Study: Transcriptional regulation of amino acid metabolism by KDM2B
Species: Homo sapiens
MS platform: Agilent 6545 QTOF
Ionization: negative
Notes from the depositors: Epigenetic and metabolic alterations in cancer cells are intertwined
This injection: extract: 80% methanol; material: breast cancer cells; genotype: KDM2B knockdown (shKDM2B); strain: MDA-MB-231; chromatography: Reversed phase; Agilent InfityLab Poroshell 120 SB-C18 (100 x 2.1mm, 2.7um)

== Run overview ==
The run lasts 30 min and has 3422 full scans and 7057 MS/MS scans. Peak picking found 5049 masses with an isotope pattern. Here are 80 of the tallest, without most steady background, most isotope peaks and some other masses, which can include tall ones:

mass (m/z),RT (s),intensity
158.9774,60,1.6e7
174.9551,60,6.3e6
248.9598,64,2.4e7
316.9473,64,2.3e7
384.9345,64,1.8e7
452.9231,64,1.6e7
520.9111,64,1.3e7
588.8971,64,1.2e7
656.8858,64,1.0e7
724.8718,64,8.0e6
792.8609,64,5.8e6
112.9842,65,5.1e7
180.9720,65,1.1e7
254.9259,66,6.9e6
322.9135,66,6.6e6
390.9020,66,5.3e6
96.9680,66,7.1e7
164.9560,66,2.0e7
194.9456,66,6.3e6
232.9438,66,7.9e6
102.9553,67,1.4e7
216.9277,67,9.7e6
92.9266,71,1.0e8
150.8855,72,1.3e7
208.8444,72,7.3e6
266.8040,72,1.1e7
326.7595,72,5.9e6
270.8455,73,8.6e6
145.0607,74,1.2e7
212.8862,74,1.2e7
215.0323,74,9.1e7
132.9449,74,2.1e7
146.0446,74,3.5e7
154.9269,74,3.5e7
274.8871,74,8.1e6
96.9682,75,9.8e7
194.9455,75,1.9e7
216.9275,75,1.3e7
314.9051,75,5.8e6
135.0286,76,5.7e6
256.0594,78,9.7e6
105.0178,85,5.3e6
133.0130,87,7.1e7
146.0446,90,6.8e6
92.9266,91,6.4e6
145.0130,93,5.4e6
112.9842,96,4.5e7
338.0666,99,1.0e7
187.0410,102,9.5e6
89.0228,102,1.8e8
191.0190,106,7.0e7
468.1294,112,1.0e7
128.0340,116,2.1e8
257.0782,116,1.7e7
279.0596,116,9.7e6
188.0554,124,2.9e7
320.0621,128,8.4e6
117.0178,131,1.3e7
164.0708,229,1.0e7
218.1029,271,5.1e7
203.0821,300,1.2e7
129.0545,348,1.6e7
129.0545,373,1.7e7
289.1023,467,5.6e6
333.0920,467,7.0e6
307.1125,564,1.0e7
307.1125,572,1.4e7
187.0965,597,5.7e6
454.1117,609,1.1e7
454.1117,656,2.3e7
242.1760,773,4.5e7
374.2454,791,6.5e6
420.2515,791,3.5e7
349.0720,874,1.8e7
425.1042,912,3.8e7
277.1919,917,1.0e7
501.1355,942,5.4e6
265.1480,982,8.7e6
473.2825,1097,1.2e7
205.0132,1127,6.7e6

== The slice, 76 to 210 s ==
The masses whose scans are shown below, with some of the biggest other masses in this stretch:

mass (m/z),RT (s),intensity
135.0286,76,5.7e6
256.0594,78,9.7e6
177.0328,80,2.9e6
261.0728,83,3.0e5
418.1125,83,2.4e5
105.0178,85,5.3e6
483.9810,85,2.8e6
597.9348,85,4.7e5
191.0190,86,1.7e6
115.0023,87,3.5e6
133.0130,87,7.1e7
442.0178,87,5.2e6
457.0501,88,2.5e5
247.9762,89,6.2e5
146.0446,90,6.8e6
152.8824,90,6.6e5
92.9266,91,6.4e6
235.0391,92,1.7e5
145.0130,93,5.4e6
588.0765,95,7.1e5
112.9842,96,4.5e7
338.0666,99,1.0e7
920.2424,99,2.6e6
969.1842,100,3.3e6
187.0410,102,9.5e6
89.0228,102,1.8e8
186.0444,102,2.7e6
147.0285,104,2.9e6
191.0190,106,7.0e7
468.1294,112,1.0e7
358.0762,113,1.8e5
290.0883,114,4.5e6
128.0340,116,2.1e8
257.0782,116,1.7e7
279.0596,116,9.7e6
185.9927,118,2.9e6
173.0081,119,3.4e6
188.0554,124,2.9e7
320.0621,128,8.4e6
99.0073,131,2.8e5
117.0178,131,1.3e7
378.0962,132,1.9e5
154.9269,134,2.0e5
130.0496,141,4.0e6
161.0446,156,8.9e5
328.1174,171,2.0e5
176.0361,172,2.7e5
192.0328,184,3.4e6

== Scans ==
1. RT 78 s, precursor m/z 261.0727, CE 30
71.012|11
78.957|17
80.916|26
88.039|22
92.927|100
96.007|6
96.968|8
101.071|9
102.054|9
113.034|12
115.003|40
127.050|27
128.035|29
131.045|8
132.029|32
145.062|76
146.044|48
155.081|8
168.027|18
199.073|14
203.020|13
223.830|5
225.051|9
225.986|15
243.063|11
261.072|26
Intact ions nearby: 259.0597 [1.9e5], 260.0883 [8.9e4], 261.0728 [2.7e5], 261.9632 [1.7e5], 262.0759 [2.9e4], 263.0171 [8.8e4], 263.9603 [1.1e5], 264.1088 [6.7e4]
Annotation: Composition C9H13N2O7-; not identified further.
Peak assignments:
  101.071 = C4H9N2O-
  102.054 = C4H8NO2-
  113.034 = C4H5N2O2-
  115.003 = C4H3O4-
  127.050 = C5H7N2O2-
  128.035 = C5H6NO3-
  131.045 = C4H7N2O3-
  132.029 = C4H6NO4-
  145.062 = C5H9N2O3-
  146.044 = C5H8NO4-
  155.081 = C7H11N2O2-
  261.072 = precursor

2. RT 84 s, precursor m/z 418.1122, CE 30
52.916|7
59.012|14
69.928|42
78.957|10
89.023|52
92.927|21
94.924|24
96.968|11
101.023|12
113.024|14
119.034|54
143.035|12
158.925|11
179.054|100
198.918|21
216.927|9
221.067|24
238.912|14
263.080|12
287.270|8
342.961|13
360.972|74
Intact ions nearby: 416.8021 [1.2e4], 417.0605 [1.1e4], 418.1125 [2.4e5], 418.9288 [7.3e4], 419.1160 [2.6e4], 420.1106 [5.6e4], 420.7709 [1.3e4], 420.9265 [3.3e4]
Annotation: No confident formula. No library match.

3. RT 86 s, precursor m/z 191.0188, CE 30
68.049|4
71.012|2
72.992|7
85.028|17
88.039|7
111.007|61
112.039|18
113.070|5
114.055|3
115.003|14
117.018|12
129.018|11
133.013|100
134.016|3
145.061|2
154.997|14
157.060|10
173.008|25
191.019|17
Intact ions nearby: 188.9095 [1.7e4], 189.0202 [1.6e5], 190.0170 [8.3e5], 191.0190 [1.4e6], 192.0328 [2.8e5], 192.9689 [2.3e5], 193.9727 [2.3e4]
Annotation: Likely formula C6H8O7 ([M-H]-, ion C6H7O7-).
Structure candidates for C6H8O7 [M-H]-, most likely first:
  Citric acid, O=C(O)CC(O)(CC(=O)O)C(=O)O: 22%
  Isocitric acid, O=C(O)CC(C(=O)O)C(O)C(=O)O: 8%
  Glucaro-1,4-lactone, O=C1OC(C(O)C(=O)O)C(O)C1O: 7%
  something else: 63%
Peak assignments:
  72.992 = C2HO3-
  85.028 = C4H5O2-
  111.007 = C5H3O3- (CH4O4 lost)
  115.003 = C4H3O4- (C2H4O3 lost)
  117.018 = C4H5O4- (C2H2O3 lost)
  129.018 = C5H5O4- (CH2O3 lost)
  133.013 = C4H5O5- (C2H2O2 lost)
  173.008 = C6H5O6- (H2O lost)
  191.019 = precursor

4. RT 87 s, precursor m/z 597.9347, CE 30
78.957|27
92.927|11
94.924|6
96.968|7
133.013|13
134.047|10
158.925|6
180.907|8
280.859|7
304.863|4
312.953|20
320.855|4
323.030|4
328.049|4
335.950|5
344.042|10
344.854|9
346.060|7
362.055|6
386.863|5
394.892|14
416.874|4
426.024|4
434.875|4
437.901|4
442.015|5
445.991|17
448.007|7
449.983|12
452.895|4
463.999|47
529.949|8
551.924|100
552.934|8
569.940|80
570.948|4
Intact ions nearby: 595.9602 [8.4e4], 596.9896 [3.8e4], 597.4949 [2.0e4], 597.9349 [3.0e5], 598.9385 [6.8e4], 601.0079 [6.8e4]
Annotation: Likely inorganic or metal-containing ion.

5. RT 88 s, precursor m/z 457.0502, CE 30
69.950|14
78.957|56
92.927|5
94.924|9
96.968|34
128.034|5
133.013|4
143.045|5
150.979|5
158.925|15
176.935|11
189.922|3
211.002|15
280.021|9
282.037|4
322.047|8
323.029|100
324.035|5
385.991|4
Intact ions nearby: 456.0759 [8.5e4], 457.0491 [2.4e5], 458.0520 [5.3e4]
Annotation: No confident formula. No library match.

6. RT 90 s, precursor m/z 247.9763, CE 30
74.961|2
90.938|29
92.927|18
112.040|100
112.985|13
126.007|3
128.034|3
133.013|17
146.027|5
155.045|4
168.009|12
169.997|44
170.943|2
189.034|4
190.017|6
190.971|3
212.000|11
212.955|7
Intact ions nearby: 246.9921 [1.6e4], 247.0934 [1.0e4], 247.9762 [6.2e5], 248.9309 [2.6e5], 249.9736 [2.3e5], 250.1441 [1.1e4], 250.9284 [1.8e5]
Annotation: Losses from the precursor: HPO3 to 168.009. No confident formula. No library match.

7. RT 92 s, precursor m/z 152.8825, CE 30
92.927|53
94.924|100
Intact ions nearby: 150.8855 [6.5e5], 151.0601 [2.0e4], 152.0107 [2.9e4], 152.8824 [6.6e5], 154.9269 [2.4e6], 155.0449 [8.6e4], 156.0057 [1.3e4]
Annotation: Likely inorganic or metal-containing ion. A better scan would help confirm this.

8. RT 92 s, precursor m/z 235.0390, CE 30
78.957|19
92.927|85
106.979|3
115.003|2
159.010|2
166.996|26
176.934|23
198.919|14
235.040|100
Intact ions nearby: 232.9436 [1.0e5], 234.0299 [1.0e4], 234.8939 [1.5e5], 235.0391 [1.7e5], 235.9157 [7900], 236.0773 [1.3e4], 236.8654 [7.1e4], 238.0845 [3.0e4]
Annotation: Likely inorganic or metal-containing ion.

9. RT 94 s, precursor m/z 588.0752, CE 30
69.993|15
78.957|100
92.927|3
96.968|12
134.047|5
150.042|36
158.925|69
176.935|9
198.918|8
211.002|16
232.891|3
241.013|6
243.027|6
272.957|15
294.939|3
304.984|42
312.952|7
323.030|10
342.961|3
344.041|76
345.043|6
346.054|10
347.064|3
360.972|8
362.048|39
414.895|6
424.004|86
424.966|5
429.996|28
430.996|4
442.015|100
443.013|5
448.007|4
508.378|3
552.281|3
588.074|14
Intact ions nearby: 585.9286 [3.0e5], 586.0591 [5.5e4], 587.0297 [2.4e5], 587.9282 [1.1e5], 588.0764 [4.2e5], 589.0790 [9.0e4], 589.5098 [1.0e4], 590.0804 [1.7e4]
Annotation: [M-H]- of C16H25N5O15P2; a weak lead is GDP-L-fucose, CC1OC(OP(=O)(O)OP(=O)(O)OCC2OC(n3cnc4c(=O)[nH]c(N)nc43)C(O)C2O)C(O)C(O)C1O or something close to it.
Peak assignments:
  69.993 = C2NO2-
  96.968 = H2O4P-
  134.047 = C5H4N5-
  198.918 = C2HO7P2-
  429.996 = C14H12N2O10P2-•
  588.074 = precursor

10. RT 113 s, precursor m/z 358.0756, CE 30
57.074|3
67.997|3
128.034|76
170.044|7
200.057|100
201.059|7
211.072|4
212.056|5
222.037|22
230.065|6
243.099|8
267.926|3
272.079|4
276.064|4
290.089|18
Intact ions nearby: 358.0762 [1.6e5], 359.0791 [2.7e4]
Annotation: Composition C12H17NNaO10-; not identified further. Another ion of the same compound would help confirm this.

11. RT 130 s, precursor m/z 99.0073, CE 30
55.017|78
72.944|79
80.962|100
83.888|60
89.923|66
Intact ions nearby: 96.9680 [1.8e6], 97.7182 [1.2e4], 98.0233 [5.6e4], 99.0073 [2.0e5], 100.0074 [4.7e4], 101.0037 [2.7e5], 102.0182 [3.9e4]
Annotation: Likely inorganic or metal-containing ion.

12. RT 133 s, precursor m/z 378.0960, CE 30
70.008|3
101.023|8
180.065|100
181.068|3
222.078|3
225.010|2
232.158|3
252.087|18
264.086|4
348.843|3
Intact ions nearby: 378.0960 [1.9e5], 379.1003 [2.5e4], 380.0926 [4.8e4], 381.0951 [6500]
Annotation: Likely formula C15H21NO8 ([M+Cl]-, ion C15H21ClNO8-). Another ion of the same compound would help confirm this.
Peak assignments:
  101.023 = C4H5O3-
  180.065 = C9H10NO3-
  264.086 = C13H14NO5-

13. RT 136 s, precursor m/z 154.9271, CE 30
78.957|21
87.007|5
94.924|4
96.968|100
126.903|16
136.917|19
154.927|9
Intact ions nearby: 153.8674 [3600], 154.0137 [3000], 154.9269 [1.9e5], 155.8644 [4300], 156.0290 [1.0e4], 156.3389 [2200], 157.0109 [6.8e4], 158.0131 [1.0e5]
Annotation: Likely inorganic or metal-containing ion.

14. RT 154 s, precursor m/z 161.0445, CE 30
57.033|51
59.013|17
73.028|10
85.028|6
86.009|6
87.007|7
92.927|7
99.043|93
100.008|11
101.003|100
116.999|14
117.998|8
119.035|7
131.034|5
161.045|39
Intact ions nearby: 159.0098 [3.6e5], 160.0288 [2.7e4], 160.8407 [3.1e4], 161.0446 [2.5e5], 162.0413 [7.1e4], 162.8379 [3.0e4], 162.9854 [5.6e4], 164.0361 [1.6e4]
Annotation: Composition C6H9O5-; not identified further. Some main peaks are unassigned, so the spectrum may be mixed.

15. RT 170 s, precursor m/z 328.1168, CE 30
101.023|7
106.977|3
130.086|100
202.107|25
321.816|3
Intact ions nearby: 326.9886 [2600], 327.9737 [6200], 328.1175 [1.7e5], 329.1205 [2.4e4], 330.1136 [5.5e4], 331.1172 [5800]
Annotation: Best ion formula, uncertain: C12H23ClNO7-.
Peak assignments:
  101.023 = C4H5O3-
  130.086 = C6H12NO2-
  202.107 = C9H16NO4-

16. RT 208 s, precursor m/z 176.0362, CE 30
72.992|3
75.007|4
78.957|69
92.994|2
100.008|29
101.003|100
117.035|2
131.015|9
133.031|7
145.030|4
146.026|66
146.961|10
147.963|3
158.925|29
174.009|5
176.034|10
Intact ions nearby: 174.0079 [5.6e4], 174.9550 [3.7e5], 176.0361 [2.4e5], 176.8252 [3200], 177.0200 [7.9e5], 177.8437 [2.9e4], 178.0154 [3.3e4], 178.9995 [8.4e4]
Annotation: Losses from the precursor: CH2O to 146.026, C2H5NO2 to 101.003. No confident formula. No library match.

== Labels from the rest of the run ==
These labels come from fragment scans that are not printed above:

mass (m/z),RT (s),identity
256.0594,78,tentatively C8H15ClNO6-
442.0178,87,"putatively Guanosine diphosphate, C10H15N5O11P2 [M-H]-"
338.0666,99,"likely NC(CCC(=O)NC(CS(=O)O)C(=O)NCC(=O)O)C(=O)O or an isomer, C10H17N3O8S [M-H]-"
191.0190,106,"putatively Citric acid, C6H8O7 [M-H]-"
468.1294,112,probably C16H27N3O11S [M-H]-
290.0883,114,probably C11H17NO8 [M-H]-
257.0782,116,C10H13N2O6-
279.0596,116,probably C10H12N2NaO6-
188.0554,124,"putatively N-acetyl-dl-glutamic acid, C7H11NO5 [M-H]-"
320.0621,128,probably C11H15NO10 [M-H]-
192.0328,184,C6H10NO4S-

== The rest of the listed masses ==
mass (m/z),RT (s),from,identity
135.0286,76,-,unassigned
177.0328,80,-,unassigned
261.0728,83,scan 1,C9H13N2O7-
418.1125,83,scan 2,unassigned
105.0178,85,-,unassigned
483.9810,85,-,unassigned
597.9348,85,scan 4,probably an inorganic or metal-containing ion
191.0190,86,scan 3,probably C6H8O7 [M-H]-
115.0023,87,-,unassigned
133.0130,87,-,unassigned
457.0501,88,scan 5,unassigned
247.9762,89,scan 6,unassigned
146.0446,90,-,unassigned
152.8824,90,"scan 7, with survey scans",probably an isotope peak of 150.8855
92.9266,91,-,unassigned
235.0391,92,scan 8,probably an inorganic or metal-containing ion
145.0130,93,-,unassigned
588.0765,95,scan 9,"tentatively GDP-L-fucose or an isomer, C16H25N5O15P2 [M-H]-"
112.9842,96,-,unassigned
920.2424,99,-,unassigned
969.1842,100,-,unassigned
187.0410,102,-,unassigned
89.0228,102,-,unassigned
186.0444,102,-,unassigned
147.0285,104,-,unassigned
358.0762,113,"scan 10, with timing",probably [M-H+HCOONa]- of the molecule that gives 290.0883 (C11H17NO8)
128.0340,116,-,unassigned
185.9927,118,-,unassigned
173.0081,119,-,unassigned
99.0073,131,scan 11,probably an inorganic or metal-containing ion
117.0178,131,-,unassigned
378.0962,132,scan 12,probably C15H21NO8 [M+Cl]-
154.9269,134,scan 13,probably an inorganic or metal-containing ion
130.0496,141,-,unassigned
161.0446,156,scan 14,probably C6H9O5- (the spectrum may be mixed)
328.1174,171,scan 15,tentatively C12H23ClNO7-
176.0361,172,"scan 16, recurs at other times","unassigned (perhaps background, or a peak's tail)"

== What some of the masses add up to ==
- At 114 s, 2 masses probably come from one molecule, C11H17NO8: 290.0883 [M-H]- and 358.0762 [M-H+HCOONa]-.